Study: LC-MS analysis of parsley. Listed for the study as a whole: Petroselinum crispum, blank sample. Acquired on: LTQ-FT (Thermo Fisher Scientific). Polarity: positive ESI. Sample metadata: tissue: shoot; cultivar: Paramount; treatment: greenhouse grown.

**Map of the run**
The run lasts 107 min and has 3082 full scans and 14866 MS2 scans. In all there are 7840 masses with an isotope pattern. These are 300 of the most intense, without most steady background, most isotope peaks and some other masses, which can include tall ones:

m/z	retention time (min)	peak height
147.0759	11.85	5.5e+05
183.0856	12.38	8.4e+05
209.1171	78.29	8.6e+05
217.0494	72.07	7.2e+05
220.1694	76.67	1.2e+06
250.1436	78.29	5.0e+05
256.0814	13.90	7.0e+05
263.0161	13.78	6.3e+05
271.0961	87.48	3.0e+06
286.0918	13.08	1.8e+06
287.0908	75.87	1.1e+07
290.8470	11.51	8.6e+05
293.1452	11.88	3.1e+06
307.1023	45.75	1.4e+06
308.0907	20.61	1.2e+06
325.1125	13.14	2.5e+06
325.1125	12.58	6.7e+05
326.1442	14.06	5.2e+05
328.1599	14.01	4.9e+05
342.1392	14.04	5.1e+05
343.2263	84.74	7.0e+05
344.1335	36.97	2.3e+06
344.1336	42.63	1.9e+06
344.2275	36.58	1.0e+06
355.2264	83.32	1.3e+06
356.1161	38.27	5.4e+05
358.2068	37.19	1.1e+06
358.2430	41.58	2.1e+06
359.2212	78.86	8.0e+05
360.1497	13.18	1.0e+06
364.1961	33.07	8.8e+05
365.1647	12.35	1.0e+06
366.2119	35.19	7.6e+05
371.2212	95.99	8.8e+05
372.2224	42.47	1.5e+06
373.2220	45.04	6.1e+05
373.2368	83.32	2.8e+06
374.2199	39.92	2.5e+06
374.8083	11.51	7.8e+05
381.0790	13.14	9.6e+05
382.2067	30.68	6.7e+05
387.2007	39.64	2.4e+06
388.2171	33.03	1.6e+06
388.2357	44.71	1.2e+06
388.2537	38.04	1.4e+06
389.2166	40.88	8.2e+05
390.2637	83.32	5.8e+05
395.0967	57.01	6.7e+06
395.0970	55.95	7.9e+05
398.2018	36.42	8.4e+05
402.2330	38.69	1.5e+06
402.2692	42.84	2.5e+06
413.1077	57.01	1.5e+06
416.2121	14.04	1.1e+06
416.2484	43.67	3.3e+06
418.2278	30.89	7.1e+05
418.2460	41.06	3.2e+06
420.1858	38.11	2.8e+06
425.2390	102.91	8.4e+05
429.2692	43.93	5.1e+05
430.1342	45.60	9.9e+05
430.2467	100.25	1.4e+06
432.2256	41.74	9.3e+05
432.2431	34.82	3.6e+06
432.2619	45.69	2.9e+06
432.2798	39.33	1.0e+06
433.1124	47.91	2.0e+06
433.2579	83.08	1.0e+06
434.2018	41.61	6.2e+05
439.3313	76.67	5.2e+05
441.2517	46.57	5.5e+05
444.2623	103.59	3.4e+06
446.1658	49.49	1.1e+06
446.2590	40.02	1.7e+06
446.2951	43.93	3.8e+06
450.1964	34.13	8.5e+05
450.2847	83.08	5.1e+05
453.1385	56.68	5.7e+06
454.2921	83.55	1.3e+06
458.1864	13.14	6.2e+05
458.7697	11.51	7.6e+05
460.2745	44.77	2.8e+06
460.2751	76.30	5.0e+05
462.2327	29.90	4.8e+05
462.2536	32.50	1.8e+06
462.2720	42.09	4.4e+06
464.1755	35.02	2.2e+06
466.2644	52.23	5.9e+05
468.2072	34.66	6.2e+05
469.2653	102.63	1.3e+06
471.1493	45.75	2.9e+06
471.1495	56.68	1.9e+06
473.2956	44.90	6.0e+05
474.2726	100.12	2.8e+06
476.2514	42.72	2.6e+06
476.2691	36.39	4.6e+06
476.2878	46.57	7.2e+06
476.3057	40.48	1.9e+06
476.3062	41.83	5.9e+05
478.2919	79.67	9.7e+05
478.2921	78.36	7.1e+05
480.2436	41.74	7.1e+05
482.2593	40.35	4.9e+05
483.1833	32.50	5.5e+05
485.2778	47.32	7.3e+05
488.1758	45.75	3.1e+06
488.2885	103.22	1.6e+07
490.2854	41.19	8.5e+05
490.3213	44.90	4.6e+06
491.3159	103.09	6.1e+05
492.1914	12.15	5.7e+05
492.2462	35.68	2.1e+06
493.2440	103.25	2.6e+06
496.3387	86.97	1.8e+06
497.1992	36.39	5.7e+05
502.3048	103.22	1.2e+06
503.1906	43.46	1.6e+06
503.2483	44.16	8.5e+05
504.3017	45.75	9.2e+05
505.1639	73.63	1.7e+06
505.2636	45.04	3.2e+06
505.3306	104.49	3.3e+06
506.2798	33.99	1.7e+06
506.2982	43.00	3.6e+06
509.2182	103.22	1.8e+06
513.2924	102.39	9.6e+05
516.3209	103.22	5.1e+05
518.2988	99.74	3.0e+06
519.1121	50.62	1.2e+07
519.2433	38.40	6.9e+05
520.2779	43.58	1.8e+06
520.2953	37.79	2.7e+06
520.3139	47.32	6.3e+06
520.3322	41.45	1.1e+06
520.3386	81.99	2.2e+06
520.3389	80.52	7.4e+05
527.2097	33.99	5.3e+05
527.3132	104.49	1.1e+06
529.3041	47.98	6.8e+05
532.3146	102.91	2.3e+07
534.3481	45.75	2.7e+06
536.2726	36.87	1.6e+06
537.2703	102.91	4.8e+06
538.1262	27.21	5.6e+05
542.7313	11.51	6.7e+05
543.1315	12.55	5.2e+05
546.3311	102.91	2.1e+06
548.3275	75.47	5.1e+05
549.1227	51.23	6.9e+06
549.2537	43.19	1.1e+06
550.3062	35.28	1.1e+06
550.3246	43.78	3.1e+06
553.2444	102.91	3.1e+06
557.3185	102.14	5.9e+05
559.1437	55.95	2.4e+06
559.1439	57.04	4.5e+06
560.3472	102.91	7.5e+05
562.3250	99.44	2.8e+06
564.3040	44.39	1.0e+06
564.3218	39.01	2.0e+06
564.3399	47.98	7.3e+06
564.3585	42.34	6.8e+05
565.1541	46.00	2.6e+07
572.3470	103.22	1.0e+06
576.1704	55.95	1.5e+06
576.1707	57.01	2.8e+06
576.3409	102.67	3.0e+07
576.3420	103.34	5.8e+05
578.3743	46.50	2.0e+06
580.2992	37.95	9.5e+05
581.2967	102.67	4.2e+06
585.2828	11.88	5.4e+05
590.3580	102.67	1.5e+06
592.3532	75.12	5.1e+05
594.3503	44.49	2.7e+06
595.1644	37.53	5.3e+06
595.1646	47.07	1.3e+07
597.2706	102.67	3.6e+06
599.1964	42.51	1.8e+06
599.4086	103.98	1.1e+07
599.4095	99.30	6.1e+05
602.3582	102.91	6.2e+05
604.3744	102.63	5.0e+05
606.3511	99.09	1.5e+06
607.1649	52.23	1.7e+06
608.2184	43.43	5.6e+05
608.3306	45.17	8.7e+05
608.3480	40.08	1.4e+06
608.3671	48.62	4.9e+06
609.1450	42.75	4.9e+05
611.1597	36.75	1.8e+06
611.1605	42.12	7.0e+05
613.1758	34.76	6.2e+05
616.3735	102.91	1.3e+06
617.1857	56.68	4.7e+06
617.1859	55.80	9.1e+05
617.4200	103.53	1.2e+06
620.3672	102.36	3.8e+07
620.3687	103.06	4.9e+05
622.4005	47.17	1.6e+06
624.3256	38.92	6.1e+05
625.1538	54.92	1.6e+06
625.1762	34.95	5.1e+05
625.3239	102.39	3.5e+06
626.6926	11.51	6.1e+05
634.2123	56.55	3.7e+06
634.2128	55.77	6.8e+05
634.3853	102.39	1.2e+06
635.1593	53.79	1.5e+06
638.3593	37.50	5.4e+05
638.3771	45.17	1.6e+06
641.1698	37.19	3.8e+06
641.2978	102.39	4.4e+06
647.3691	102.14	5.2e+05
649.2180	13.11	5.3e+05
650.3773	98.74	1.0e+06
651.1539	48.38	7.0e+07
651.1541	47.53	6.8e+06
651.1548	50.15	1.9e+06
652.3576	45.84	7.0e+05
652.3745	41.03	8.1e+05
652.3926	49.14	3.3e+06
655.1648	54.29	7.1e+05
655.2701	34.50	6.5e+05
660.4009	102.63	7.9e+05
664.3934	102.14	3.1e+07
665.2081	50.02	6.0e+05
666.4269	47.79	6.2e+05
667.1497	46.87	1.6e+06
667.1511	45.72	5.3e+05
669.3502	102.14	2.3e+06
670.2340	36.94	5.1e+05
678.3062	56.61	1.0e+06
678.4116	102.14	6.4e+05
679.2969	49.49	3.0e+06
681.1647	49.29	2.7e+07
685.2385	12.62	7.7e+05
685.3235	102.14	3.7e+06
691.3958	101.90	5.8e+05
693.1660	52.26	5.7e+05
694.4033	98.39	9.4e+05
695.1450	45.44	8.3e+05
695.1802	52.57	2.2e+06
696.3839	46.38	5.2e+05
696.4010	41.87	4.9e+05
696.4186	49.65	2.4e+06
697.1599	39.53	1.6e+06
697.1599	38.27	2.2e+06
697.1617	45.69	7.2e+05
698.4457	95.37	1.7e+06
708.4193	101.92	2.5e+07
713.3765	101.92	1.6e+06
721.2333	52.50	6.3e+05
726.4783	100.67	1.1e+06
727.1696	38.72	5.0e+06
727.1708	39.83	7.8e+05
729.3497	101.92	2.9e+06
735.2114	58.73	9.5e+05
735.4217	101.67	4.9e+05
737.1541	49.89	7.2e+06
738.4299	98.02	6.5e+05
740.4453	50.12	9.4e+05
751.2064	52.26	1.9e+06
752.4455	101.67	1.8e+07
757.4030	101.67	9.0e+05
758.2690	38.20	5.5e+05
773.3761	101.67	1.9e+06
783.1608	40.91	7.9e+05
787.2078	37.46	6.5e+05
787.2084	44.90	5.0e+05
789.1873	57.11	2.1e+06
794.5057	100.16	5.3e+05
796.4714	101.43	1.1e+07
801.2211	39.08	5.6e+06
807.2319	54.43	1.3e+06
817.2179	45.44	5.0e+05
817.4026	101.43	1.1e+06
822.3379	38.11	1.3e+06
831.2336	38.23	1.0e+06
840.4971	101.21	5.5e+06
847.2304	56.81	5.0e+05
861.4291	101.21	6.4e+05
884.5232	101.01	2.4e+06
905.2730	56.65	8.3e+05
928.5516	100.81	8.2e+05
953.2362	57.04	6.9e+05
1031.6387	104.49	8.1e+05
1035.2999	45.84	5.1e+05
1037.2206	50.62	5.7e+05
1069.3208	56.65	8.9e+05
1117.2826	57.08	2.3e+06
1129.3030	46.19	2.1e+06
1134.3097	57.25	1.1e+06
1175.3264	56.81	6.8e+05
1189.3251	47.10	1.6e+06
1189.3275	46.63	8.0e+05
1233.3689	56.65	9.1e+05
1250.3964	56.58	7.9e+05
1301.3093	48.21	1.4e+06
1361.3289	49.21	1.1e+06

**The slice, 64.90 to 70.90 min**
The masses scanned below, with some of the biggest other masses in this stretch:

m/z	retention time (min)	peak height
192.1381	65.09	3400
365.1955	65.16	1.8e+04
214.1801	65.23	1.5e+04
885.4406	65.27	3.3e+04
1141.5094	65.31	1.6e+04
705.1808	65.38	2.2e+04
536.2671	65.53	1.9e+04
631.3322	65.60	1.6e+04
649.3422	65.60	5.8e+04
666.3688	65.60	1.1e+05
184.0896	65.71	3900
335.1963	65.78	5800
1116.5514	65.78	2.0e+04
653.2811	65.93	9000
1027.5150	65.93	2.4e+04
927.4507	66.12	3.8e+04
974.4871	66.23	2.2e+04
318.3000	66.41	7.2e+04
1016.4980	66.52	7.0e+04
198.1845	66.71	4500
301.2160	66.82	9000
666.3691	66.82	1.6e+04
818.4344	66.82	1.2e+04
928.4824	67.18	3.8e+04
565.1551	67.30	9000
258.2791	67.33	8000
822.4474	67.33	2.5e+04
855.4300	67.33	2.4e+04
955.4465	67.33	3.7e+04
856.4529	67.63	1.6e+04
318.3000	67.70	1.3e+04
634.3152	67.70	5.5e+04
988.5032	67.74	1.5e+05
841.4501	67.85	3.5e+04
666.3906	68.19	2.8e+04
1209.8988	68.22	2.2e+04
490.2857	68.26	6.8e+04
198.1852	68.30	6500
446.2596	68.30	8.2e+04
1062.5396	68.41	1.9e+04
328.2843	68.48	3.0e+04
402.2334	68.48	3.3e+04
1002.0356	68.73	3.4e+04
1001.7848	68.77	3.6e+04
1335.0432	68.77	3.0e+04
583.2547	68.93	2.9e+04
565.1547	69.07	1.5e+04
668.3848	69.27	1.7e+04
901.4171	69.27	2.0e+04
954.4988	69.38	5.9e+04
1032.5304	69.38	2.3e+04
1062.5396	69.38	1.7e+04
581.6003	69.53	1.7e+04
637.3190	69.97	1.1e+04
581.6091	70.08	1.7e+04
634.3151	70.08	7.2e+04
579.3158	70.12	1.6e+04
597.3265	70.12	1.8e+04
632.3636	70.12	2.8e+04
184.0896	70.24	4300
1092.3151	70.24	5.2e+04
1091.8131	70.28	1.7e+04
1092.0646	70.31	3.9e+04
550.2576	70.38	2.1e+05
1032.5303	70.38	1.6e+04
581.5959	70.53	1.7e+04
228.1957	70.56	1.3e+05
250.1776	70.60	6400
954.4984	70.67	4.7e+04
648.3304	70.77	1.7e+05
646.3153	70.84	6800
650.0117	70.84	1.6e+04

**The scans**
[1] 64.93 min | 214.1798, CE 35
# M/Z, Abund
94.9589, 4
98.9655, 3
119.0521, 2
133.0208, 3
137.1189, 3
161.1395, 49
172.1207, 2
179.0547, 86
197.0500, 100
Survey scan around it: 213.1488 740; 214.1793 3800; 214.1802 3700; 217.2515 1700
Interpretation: Ion formula probably C12H24NO2+. This scan alone may not settle the call. Much of the strong signal is not assigned to this ion.

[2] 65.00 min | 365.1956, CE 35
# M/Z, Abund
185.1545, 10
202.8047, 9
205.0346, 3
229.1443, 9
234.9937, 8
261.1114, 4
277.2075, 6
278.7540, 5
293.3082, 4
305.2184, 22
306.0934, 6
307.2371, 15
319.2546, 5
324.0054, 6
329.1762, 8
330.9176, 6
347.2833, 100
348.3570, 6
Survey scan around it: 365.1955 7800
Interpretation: Ion formula probably C20H29O6+. Much of the strong signal is not assigned to this ion.

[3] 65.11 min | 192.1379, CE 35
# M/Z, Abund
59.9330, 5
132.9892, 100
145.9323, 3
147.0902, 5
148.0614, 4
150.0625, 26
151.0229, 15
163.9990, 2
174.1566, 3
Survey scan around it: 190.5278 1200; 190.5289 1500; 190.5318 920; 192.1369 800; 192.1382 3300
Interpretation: Ion formula probably C12H18NO+. Much of the strong signal is not assigned to this ion.

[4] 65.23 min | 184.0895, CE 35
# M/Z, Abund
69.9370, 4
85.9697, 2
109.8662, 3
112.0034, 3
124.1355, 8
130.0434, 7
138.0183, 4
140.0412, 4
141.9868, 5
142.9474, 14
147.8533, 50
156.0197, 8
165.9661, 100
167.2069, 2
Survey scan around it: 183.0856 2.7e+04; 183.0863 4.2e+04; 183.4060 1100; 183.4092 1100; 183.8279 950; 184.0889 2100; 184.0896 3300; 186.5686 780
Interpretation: Ion formula probably C6H15O6+. What was isolated is the M+1 isotope of that ion. The spectrum may be mixed.

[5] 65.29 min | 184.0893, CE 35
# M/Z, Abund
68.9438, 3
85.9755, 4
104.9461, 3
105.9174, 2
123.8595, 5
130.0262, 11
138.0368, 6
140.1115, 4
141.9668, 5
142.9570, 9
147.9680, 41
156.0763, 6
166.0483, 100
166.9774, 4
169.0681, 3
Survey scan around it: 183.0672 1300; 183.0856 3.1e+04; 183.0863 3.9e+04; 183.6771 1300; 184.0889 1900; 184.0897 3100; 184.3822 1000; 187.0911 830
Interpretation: Ion formula probably C6H15O6+. What was isolated is the M+1 isotope of that ion. The spectrum may be mixed.

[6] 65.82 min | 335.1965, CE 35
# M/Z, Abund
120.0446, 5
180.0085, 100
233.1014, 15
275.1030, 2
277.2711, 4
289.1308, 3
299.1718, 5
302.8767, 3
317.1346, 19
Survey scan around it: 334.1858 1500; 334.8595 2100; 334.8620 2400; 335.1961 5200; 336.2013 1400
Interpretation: Tentative formulas, best first: C18H27N2O4+ 0.14.

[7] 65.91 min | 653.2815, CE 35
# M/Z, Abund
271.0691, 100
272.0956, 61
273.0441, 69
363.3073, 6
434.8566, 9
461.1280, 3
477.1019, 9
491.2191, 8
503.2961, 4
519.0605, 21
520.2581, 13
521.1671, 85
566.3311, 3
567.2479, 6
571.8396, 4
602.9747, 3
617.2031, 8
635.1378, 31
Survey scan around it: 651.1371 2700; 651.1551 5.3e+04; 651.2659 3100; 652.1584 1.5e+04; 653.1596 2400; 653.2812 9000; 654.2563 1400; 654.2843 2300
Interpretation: Tentative formulas, best first: C36H40F3N2O6+ 0.83. Top candidate: [M+H]+ of C36H39F3N2O6. Under C36H40F3N2O6+: fragment formulas: 521.1671 C29H24F3N2O4+, 503.2961 C33H40FO3+, 271.0691 C12H10F3N2O2+.

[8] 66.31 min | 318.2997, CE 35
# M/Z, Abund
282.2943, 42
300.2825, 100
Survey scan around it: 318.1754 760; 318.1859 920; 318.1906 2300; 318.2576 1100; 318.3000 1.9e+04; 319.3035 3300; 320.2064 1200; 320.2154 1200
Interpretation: Ion formula probably C18H40NO3+. Much of the strong signal is not assigned to this ion.

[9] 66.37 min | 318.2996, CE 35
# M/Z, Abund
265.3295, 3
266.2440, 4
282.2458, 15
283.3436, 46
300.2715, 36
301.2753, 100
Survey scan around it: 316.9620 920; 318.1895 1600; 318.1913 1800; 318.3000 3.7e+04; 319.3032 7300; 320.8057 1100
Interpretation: Ion formula C18H40NO3+; adduct and structure open.

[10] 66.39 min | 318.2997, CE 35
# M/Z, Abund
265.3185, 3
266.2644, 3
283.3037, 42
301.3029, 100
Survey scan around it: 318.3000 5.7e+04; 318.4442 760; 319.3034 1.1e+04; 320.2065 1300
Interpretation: Ion formula probably C18H40NO3+. Much of the strong signal is not assigned to this ion.

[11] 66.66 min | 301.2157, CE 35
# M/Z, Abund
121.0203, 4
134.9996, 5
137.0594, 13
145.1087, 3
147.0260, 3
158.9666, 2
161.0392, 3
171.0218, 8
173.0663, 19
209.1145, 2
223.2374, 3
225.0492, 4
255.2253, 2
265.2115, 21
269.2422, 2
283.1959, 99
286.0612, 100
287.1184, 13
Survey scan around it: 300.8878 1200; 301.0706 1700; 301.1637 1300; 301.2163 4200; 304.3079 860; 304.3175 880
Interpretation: Ion formula probably C20H29O2+. This scan alone may not settle the call. Much of the strong signal is not assigned to this ion.

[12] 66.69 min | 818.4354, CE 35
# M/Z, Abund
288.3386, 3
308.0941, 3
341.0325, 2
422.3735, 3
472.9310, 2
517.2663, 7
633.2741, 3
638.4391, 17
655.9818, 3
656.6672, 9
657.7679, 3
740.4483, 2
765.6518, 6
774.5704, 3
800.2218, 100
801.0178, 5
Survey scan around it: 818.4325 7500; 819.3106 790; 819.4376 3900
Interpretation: Ion formula probably C45H56N9O6+. Much of the strong signal is not assigned to this ion.

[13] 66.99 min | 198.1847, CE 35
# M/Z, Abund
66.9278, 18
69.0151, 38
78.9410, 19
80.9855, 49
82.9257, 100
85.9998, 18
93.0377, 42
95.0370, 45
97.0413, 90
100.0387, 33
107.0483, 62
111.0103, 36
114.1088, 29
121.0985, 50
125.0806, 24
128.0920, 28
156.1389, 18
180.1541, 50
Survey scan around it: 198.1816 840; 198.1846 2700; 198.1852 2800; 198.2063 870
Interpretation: Ion formula probably C12H24NO+. This scan alone may not settle the call. Much of the strong signal is not assigned to this ion. The spectrum may be mixed.

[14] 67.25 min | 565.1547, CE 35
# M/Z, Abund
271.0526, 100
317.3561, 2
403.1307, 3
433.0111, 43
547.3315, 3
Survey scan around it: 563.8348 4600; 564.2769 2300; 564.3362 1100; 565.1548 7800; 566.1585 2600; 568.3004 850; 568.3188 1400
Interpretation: Ion formula probably C26H29O14+. This scan alone may not settle the call.

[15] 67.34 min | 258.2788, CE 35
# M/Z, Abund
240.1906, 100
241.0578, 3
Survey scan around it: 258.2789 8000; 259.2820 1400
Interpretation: Ion formula probably C16H36NO+. Much of the strong signal is not assigned to this ion.

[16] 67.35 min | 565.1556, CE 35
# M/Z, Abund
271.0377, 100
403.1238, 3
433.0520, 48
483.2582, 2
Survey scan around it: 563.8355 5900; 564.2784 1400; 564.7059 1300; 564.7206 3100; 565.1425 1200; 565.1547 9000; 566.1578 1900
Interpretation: Ion formula probably C26H29O14+. This scan alone may not settle the call.

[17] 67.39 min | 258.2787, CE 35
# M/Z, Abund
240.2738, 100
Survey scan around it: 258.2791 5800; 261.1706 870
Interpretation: Ion formula probably C16H36NO+. Much of the strong signal is not assigned to this ion.

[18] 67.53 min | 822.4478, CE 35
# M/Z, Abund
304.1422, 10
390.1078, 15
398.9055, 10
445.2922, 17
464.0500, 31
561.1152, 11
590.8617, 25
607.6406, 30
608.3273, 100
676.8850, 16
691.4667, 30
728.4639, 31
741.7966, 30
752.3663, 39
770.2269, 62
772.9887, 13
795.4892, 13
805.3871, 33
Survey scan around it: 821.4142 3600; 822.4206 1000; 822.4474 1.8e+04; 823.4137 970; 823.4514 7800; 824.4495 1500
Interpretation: Ion formula probably C39H68NO17+. Much of the strong signal is not assigned to this ion.

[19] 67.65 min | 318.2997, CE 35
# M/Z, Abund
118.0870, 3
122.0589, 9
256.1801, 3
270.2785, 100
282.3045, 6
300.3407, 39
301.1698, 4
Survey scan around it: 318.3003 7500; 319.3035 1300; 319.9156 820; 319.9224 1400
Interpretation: Ion formula C18H40NO3+; adduct and structure open.
Fragment ions: 270.2785: C17H36NO+ (CH4O2 lost)

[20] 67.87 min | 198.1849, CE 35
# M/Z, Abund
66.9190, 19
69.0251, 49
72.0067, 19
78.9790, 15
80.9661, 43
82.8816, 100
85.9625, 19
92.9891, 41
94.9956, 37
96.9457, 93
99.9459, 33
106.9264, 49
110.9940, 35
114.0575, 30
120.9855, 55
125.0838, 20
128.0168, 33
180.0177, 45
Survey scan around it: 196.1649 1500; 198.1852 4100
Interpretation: Ion formula probably C12H24NO+. Much of the strong signal is not assigned to this ion.

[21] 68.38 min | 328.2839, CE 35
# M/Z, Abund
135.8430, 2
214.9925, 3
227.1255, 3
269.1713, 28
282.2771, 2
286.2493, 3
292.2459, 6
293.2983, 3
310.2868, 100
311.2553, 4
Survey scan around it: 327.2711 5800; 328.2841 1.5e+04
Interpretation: Ion formula probably C19H38NO3+. This scan alone may not settle the call. Much of the strong signal is not assigned to this ion.

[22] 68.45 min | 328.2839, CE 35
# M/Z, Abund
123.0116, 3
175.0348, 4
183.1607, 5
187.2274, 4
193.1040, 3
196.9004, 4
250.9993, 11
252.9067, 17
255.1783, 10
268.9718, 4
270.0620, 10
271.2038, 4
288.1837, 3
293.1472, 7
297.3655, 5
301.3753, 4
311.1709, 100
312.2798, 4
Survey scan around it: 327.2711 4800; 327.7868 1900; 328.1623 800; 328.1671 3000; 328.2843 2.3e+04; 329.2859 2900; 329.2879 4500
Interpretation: Ion formula probably C19H38NO3+. Much of the strong signal is not assigned to this ion.

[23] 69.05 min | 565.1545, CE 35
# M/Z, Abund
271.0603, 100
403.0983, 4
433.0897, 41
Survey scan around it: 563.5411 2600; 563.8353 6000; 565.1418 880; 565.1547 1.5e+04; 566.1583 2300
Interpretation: Ion formula probably C26H29O14+.
Fragment ions: 271.0603: C15H11O5+
Chance of each structure: Apiin, O=c1cc(-c2ccc(O)cc2)oc2cc(OC3OC(CO)C(O)C(O)C3OC3OCC(O)(CO)C3O)cc(O)c12 as [M+H]+ (0.26); Pelargonidin 3-lathyroside, OCC1OC(Oc2cc3c(O)cc(O)cc3[o+]c2-c2ccc(O)cc2)C(OC2OCC(O)C(O)C2O)C(O)C1O as [M]+ (0.05); not listed (0.69)

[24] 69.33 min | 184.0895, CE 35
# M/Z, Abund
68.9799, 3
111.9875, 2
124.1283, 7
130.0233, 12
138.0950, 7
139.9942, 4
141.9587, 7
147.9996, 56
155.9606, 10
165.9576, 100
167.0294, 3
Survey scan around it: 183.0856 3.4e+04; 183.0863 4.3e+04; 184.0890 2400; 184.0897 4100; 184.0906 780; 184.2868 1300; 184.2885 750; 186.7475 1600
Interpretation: Ion formula probably C6H15O6+. What was isolated is the M+1 isotope of that ion. The spectrum may be mixed.

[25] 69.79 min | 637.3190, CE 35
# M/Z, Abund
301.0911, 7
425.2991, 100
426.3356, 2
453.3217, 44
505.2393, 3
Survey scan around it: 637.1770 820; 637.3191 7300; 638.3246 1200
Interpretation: Tentative formulas, best first: C28H49N2O14+ 0.20.

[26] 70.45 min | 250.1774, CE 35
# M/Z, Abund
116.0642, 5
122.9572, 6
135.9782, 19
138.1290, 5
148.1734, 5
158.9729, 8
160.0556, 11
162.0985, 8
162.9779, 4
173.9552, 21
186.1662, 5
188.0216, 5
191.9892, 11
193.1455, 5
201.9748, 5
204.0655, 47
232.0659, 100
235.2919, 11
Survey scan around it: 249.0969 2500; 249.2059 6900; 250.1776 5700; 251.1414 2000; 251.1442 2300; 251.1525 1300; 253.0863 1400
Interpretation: Ion formula probably C13H25NNaO2+. Another ion of the same compound would help confirm this. Much of the strong signal is not assigned to this ion.

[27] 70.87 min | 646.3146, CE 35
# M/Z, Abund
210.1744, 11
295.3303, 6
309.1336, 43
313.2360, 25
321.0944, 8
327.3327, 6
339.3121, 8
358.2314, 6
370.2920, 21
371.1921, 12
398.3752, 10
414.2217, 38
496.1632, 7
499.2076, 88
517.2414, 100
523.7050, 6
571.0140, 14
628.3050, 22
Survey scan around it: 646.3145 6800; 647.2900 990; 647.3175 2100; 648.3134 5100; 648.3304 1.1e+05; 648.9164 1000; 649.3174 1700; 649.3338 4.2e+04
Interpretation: Tentative formulas, best first: C29H54NNaO9PS+ 0.19. Neutral losses: H2O to 628.3050.

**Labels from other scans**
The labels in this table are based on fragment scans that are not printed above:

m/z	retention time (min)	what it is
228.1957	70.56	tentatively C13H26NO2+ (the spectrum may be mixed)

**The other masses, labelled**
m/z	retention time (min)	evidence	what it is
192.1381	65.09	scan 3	tentatively C12H18NO+ (the spectrum may be mixed)
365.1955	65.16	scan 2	tentatively C20H29O6+ (the spectrum may be mixed)
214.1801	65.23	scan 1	tentatively C12H24NO2+ (the spectrum may be mixed)
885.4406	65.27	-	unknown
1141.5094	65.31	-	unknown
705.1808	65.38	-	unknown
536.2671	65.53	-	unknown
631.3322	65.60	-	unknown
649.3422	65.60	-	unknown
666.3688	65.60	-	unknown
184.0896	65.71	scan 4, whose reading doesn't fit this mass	unknown
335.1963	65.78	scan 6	unknown
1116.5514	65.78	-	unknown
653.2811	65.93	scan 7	unknown
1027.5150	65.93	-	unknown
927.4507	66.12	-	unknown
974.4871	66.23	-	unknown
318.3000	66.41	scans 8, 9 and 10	tentatively C18H40NO3+ (the spectrum may be mixed)
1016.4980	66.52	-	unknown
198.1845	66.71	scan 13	tentatively C12H24NO+ (the spectrum may be mixed)
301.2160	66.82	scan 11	tentatively C20H29O2+ (the spectrum may be mixed)
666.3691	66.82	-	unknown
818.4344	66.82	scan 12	tentatively C45H56N9O6+ (the spectrum may be mixed)
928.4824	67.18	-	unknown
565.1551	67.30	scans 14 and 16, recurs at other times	tentatively C26H29O14+ (perhaps background, or a peak's tail)
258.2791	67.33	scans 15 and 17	tentatively C16H36NO+ (the spectrum may be mixed)
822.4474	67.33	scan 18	tentatively C39H68NO17+ (the spectrum may be mixed)
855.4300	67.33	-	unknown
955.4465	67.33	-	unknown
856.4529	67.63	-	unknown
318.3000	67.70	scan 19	C18H40NO3+
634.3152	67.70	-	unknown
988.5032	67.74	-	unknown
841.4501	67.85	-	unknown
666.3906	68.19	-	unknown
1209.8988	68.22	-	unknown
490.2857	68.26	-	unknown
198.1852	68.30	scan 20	tentatively C12H24NO+ (the spectrum may be mixed)
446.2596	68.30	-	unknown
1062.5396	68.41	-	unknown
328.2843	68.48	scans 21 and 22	tentatively C19H38NO3+ (the spectrum may be mixed)
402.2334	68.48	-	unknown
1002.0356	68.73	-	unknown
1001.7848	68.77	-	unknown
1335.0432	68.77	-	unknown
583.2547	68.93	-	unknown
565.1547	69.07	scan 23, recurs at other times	tentatively C26H29O14+ (perhaps background, or a peak's tail)
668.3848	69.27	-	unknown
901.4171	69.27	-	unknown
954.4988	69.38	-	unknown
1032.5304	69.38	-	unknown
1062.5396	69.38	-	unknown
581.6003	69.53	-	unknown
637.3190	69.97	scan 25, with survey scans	probably an isotope peak of 634.3151
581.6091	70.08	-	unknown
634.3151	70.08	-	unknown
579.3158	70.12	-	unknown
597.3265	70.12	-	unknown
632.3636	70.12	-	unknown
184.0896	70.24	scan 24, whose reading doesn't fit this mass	unknown
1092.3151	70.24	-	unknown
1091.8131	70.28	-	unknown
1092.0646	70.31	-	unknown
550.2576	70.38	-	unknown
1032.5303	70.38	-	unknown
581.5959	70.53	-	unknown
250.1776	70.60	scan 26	tentatively C13H25NNaO2+ (the spectrum may be mixed)
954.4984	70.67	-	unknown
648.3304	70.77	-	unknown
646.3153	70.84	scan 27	unknown
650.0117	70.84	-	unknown